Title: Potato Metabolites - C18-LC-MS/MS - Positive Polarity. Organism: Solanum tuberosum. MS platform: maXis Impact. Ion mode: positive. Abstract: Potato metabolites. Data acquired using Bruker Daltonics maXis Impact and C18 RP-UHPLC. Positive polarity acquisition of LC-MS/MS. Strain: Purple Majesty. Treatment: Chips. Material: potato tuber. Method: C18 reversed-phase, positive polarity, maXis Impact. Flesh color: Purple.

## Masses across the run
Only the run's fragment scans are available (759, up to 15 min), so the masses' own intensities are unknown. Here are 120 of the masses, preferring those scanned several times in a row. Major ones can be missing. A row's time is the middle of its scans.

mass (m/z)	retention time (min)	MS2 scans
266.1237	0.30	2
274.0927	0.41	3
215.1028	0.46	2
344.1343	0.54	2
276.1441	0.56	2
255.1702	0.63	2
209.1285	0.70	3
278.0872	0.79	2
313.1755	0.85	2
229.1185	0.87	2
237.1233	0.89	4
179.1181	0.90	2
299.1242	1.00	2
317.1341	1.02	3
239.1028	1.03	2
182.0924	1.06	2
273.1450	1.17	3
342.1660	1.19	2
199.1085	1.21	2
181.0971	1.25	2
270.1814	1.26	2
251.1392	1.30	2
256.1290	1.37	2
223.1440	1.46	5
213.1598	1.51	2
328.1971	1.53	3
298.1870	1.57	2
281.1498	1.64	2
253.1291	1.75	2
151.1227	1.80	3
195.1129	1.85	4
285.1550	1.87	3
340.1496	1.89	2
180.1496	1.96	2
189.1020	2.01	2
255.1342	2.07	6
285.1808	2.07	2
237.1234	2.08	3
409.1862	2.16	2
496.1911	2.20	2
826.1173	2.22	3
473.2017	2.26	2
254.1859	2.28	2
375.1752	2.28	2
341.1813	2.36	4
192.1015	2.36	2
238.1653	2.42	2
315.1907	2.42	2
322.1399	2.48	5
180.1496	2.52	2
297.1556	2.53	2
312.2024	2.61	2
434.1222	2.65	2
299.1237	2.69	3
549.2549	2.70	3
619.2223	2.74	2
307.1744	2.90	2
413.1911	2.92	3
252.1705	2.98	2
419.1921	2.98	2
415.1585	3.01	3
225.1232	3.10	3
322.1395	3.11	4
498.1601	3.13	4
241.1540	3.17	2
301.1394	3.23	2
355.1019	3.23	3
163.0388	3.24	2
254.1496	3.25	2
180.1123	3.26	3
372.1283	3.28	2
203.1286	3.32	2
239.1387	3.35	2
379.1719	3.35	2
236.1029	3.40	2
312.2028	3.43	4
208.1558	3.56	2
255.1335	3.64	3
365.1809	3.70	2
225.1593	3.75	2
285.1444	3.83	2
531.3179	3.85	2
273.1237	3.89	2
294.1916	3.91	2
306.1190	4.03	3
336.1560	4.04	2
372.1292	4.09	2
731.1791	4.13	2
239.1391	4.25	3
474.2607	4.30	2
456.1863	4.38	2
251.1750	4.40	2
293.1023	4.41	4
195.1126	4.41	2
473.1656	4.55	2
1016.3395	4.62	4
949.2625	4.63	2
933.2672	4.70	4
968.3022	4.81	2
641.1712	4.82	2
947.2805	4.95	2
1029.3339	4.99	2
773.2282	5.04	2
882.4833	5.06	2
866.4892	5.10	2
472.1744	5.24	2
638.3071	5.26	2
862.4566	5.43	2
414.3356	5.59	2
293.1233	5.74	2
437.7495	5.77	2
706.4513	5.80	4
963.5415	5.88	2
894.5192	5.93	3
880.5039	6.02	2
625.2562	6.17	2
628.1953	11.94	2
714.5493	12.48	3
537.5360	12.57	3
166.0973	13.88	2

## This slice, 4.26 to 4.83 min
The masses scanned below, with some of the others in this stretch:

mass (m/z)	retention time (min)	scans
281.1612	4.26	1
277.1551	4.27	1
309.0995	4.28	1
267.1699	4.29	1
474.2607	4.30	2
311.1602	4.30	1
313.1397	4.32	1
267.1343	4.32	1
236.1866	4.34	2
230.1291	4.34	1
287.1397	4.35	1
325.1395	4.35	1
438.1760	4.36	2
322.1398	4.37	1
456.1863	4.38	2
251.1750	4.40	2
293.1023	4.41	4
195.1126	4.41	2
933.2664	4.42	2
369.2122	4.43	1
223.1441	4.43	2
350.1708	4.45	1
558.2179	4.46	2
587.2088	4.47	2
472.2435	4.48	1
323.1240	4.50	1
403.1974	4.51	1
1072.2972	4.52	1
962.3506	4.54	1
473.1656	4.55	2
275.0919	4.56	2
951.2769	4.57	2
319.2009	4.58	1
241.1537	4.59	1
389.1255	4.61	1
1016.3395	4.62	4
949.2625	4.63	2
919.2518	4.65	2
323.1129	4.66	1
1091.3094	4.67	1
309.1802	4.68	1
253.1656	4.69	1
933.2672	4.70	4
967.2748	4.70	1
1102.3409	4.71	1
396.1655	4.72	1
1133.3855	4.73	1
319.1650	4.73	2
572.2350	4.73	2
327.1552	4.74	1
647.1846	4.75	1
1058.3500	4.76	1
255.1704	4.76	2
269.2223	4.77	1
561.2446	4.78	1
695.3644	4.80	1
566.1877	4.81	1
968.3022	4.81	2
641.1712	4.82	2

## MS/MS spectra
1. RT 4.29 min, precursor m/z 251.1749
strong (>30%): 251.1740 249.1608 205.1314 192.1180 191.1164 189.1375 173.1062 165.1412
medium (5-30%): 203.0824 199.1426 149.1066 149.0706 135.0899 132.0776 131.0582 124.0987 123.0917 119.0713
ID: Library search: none. Candidate ion formulas, none certain: C14H23N2O2+, score 0.31. Fragments with one fitting formula: 123.0917 C7H11N2+.

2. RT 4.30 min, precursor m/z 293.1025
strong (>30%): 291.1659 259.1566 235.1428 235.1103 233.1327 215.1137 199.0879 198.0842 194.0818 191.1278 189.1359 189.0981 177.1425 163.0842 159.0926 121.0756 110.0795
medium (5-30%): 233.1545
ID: Tentative composition C15H17O6+. This scan alone may not settle the call. Some main peaks are unassigned, so the spectrum may be mixed.

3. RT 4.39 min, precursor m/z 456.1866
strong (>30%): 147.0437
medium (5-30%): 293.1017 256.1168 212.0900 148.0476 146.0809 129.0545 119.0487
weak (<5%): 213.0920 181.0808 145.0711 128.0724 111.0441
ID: Likely formula C21H29NO10 ([M+H]+, ion C21H30NO10+).

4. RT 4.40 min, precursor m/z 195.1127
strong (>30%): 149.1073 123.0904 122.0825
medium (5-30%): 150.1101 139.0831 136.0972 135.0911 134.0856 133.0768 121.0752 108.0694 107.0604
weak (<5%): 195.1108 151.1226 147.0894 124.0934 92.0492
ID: Fragments: 149.1073 C9H13N2+, 135.0911 C8H11N2+, 133.0768 C8H9N2+, 123.0904 C7H11N2+, 121.0752 C7H9N2+, 107.0604 C6H7N2+. Likely formula C10H14N2O2 ([M+H]+, ion C10H15N2O2+). Likely class: Diazines.
Possible structures for C10H14N2O2 [M+H]+ (probability): 4-(5,6-dimethylpyrazin-2-yl)butanoic acid, Cc1ncc(CCCC(=O)O)nc1C 0.10 | Cc1cnc(C)c(CCCC(=O)O)n1 (in silico) 0.07 | Cc1cnc(CCCC(=O)O)c(C)n1 (in silico) 0.04 | none of these 0.79

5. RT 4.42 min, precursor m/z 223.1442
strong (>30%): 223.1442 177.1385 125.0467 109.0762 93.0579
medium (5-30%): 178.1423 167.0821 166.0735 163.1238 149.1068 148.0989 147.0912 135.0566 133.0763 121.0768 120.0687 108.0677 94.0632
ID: Ion formula C12H19N2O2+; adduct and structure open. Likely class: Carboxylic acids and derivatives.

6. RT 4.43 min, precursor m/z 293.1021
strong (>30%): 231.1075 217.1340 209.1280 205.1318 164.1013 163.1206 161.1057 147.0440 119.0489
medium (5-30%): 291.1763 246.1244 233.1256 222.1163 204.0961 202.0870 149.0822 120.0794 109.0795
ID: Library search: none. No confident formula. Mass differences fit C6H10O4 to 147.0440.

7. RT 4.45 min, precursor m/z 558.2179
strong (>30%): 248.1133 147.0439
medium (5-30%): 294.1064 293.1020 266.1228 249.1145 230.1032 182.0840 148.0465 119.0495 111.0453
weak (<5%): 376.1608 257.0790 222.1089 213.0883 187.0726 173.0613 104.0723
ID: Fragment formulas: 293.1020 C15H17O6+, 266.1228 C10H20NO7+, 248.1133 C10H18NO6+, 147.0439 C9H7O2+. Likely formula C25H35NO13 ([M+H]+, ion C25H36NO13+).

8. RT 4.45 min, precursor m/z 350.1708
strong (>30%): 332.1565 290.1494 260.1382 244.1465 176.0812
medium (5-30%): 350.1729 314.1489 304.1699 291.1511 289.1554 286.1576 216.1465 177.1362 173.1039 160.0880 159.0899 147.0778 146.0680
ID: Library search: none. Candidate ion formulas, none certain: C17H24N3O5+, score 0.56. If right, neutral C17H23N3O5, [M+H]+. Mass differences fit 2 H2O to 314.1489, C2H4O2 to 290.1494.

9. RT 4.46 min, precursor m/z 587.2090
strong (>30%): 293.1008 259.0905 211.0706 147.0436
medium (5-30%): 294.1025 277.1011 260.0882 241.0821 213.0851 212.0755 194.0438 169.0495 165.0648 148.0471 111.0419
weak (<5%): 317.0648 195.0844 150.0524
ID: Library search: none. Candidate ion formulas, none certain: C25H35N2O14+, score 0.20.

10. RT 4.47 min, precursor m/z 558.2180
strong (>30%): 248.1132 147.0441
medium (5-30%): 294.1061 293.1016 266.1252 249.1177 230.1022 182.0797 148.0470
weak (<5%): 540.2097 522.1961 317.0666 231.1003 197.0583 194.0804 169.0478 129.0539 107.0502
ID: Likely formula C25H35NO13 ([M+H]+, ion C25H36NO13+).

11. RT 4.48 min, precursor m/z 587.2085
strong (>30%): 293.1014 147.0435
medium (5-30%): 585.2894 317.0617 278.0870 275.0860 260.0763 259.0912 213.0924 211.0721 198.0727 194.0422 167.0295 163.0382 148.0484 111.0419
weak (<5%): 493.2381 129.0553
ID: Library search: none. Candidate ion formulas, none certain: C25H35N2O14+, score 0.25.

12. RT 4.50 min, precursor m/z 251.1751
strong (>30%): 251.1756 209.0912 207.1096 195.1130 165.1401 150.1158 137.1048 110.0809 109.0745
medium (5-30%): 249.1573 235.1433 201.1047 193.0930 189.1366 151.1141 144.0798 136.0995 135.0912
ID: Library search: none. No confident formula. Mass differences fit C4H8 to 195.1130. Fragments with one fitting formula: 135.0912 C8H11N2+.

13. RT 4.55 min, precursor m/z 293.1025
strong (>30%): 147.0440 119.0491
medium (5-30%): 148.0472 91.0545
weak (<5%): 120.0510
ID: Ion formula C15H17O6+; adduct and structure open. Likely class: Cinnamic acids and derivatives. May be an in-source fragment.

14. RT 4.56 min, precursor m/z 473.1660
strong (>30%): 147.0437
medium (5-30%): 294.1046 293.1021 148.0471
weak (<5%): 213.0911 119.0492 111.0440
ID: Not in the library, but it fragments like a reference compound (O=C(C=Cc1ccc(O)cc1)OCC1OC(O)C(OC2OC(CO)C(O)C(O)C2O)C(O)C1O) offset by -15.9949 = -O. So [M+H]+ of C21H28O12. Suggests one oxygen fewer (a deoxy form). The scaffold is a hypothesis.

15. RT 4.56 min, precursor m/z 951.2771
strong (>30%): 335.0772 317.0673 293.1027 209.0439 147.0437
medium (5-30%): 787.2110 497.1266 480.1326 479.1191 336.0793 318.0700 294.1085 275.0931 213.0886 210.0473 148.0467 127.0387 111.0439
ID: Tentative composition C43H51O24+.

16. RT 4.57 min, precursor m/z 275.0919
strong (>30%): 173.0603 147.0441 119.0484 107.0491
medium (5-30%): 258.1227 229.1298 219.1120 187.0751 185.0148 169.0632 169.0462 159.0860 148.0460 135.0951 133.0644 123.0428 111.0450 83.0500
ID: Fragment formulas: 173.0603 C11H9O2+, 147.0441 C9H7O2+, 119.0484 C8H7O+, 107.0491 C7H7O+. Likely formula C15H14O5 ([M+H]+, ion C15H15O5+).

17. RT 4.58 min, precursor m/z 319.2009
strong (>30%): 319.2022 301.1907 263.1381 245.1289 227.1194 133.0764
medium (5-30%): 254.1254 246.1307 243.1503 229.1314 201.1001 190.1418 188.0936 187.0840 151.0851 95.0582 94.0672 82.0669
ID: Fragments: 301.1907 C18H25N2O2+, 263.1381 C14H19N2O3+, 245.1289 C14H17N2O2+, 133.0764 C8H9N2+. Tentative composition C18H27N2O3+.

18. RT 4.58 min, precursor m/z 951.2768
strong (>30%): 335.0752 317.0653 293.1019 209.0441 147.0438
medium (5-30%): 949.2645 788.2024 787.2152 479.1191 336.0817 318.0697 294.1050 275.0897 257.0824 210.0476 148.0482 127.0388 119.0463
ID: Tentative composition C43H51O24+.

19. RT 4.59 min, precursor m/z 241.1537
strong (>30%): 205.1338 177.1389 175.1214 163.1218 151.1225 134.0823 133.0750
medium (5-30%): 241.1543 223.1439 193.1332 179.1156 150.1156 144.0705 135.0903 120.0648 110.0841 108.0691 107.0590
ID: Fragments: 223.1439 C12H19N2O2+, 205.1338 C12H17N2O+, 193.1332 C11H17N2O+, 177.1389 C11H17N2+, 163.1218 C10H15N2+, 151.1225 C9H15N2+. Likely formula C12H20N2O3 ([M+H]+, ion C12H21N2O3+).

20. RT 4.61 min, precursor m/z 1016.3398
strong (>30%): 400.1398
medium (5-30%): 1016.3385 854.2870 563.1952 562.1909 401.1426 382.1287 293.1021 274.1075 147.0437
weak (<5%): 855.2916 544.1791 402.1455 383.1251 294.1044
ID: Fragments: 562.1909 C27H32NO12+, 400.1398 C21H22NO7+, 293.1021 C15H17O6+. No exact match. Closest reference: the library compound, COc1cc(-c2[o+]c3cccc(OC4OC(CO)C(O)C(O)C4O)c3cc2OC2OC(COC3OC(C)C(OC(=O)C=Cc4ccc(O)cc4)C(O)C3O)C(O)C(O)C2O)cc(O)c1O ([M]+ 917.2710), shifted by +99.0684 (+C5H9NO). That gives C48H58NO23+. The formula is firmer than the structure.

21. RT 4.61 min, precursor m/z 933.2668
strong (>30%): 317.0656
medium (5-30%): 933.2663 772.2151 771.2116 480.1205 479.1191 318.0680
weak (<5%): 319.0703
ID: Neutral losses: C6H10O5 (an anhydrohexose) to 771.2116. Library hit: Petunidin-3-coumaroyl rutinoside-5-glucoside; C43H49O23; [M]+; c1(O)ccc(C=CC(=O)OC2C(C)OC(OCC3OC(Oc4cc5c(OC6OC(CO)C(O)C(O)C6O)cc(O)cc5[o+]c4-c4cc(O)c(O)c(OC)c4)C(O)C(O)C3O)C(O)C2O)cc1. Isomers are not excluded. Compound class: Flavonoids.

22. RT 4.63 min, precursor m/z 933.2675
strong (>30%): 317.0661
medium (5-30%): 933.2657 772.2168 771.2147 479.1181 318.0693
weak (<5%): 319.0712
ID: Assigned product ions: 479.1181 C22H23O12+, 317.0661 C16H13O7+. Petunidin-3-coumaroyl rutinoside-5-glucoside, C43H49O23, [M]+, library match (level 2). SMILES COc1cc(-c2[o+]c3cc(O)cc(OC4OC(CO)C(O)C(O)C4O)c3cc2OC2OC(COC3OC(C)C(OC(=O)C=Cc4ccc(O)cc4)C(O)C3O)C(O)C(O)C2O)cc(O)c1O Isomers are not excluded.

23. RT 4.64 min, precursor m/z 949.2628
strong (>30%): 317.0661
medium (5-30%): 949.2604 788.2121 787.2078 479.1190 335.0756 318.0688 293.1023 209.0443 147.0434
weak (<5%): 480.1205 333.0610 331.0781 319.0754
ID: [M]+ of C43H49O24; a weak lead is COc1cc(-c2[o+]c3cc(O)cc(OC4OC(CO)C(O)C(O)C4O)c3cc2OC2OC(COC3OC(C)C(OC(=O)C=Cc4ccc(O)c(O)c4)C(O)C3O)C(O)C(O)C2O)cc(O)c1O or something close to it. Likely class: Flavonoids.
Possible structures for C43H49O24 [M]+ (probability): COc1cc(-c2[o+]c3cc(O)cc(OC4OC(CO)C(O)C(O)C4O)c3cc2OC2OC(COC3OC(C)C(OC(=O)C=Cc4ccc(O)c(O)c4)C(O)C3O)C(O)C(O)C2O)cc(O)c1O 0.38 | COc1cc(-c2[o+]c3cc(O)cc(OC4OC(CO)C(O)C(O)C4O)c3cc2OC2OC(COC3OC(C)C(O)C(O)C3O)C(O)C(OC(=O)C=Cc3ccc(O)c(O)c3)C2O)cc(O)c1O 0.06 | none of these 0.56

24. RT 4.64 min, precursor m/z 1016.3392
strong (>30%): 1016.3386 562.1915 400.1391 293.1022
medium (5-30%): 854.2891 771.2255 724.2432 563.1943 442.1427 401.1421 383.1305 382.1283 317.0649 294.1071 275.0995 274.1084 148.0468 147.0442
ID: Tentative composition C48H58NO23+. Likely class: Flavonoids.

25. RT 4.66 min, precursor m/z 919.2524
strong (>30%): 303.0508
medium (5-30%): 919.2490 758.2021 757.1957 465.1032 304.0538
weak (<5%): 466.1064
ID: [M]+ of C42H47O23; a weak lead is Delphinidin-3-coumaroyl rutinoside-5-glucoside, CC1OC(OCC2OC(Oc3cc4c(OC5OC(CO)C(O)C(O)C5O)cc(O)cc4[o+]c3-c3cc(O)c(O)c(O)c3)C(O)C(O)C2O)C(O)C(O)C1OC(=O)C=Cc1ccc(O)cc1 or something close to it. Likely class: Flavonoids.

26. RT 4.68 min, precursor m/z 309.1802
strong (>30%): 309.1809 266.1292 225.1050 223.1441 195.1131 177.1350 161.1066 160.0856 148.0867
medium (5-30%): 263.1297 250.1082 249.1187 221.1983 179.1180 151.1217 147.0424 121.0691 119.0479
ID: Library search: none. No confident formula. Mass differences fit C3H9N to 250.1082.

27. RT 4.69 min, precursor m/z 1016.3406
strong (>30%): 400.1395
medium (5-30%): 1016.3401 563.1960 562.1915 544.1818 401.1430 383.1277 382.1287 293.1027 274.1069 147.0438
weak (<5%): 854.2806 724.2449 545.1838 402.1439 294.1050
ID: Fragment formulas: 854.2806 C42H48NO18+, 562.1915 C27H32NO12+, 400.1395 C21H22NO7+, 293.1027 C15H17O6+, 147.0438 C9H7O2+. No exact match. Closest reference: a known compound, COc1cc(-c2[o+]c3cccc(OC4OC(CO)C(O)C(O)C4O)c3cc2OC2OC(COC3OC(C)C(OC(=O)C=Cc4ccc(O)cc4)C(O)C3O)C(O)C(O)C2O)cc(O)c1O ([M]+ 917.2710), shifted by +99.0684 (+C5H9NO). Ion formula C48H58NO23+. Treat the relationship as a lead only.

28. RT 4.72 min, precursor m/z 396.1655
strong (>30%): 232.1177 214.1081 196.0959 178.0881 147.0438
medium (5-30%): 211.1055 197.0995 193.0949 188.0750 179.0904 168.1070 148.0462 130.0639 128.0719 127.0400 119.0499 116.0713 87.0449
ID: Tentative composition C19H26NO8+.

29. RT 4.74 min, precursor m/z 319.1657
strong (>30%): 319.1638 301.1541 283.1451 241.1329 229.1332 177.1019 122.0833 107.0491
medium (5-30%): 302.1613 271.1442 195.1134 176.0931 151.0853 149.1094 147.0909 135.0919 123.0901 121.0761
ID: Peaks explained: 301.1541 C17H21N2O3+, 283.1451 C17H19N2O2+, 241.1329 C15H17N2O+, 229.1332 C14H17N2O+, 177.1019 C10H13N2O+, 107.0491 C7H7O+. Likely formula C17H22N2O4 ([M+H]+, ion C17H23N2O4+).

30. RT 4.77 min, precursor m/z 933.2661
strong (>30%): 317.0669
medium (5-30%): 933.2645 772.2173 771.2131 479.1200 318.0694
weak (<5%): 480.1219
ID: Peaks explained: 479.1200 C22H23O12+, 317.0669 C16H13O7+. Putatively Petunidin-3-coumaroyl rutinoside-5-glucoside (C43H49O23, [M]+): COc1cc(-c2[o+]c3cc(O)cc(OC4OC(CO)C(O)C(O)C4O)c3cc2OC2OC(COC3OC(C)C(OC(=O)C=Cc4ccc(O)cc4)C(O)C3O)C(O)C(O)C2O)cc(O)c1O No standard was run, so an isomer is possible.

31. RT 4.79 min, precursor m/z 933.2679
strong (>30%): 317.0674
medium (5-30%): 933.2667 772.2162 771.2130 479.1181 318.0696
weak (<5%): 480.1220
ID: Level 2: Petunidin-3-coumaroyl rutinoside-5-glucoside | C43H49O23 | [M]+ | COc1cc(-c2[o+]c3cc(O)cc(OC4OC(CO)C(O)C(O)C4O)c3cc2OC2OC(COC3OC(C)C(OC(=O)C=Cc4ccc(O)cc4)C(O)C3O)C(O)C(O)C2O)cc(O)c1O No standard was run, so an isomer is possible.

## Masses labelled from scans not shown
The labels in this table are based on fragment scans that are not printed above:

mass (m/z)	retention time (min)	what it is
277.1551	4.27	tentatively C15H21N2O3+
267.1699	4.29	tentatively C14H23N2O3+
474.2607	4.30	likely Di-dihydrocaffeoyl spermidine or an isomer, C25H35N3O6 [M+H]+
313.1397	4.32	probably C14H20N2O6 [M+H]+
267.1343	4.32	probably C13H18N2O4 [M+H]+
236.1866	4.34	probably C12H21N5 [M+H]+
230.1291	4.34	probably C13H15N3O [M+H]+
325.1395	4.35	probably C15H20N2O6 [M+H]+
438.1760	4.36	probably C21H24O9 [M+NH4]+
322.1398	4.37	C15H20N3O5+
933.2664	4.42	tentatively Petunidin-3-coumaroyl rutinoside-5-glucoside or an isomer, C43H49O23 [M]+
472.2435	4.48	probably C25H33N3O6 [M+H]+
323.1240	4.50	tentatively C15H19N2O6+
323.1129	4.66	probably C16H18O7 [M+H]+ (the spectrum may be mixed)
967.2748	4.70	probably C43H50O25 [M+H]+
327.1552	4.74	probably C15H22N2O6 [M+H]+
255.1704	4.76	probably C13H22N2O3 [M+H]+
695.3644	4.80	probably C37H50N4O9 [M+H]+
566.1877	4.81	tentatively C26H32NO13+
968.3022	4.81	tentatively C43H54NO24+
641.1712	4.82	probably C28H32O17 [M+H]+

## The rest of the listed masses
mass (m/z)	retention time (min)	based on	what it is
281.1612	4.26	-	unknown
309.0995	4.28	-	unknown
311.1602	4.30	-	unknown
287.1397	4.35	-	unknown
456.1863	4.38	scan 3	probably C21H29NO10 [M+H]+
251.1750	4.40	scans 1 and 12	unknown
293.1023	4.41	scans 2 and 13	tentatively C15H17O6+ (the spectrum may be mixed)
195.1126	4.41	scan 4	probably C10H14N2O2 [M+H]+
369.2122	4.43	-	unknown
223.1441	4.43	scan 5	C12H19N2O2+
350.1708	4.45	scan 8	unknown
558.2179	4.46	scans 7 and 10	probably C25H35NO13 [M+H]+
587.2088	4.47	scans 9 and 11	unknown
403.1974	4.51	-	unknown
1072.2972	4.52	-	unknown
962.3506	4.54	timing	probably [2M+NH4]+ of the molecule that gives 473.1656 (C21H28O12)
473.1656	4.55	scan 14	probably C21H28O12 [M+H]+
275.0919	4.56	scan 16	probably C15H14O5 [M+H]+
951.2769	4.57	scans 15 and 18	tentatively C43H51O24+
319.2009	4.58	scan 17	tentatively C18H27N2O3+
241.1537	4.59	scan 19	probably C12H20N2O3 [M+H]+
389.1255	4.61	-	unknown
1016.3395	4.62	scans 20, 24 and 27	C48H58NO23+
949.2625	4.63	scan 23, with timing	tentatively COc1cc(-c2[o+]c3cc(O)cc(OC4OC(CO)C(O)C(O)C4O)c3cc2OC2OC(COC3OC(C)C(OC(=O)C=Cc4ccc(O)c(O)c4)C(O)C3O)C(O)C(O)C2O)cc(O)c1O or an isomer, C43H49O24 [M]+, though it may just be [M+H-H2O]+ of the molecule that gives 967.2748 (C43H50O25)
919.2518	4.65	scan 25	tentatively Delphinidin-3-coumaroyl rutinoside-5-glucoside or an isomer, C42H47O23 [M]+
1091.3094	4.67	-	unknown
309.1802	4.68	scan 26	unknown
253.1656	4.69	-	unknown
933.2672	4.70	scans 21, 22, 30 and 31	putatively Petunidin-3-coumaroyl rutinoside-5-glucoside or an isomer, C43H49O23 [M]+
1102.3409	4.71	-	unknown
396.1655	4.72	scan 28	tentatively C19H26NO8+
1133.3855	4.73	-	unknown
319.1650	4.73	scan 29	probably C17H22N2O4 [M+H]+
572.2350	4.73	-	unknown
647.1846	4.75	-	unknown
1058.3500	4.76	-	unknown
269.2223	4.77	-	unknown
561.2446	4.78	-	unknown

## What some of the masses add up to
- At 4.55 min, 2 masses probably come from one molecule, C21H28O12: 473.1656 [M+H]+ and 962.3506 [2M+NH4]+.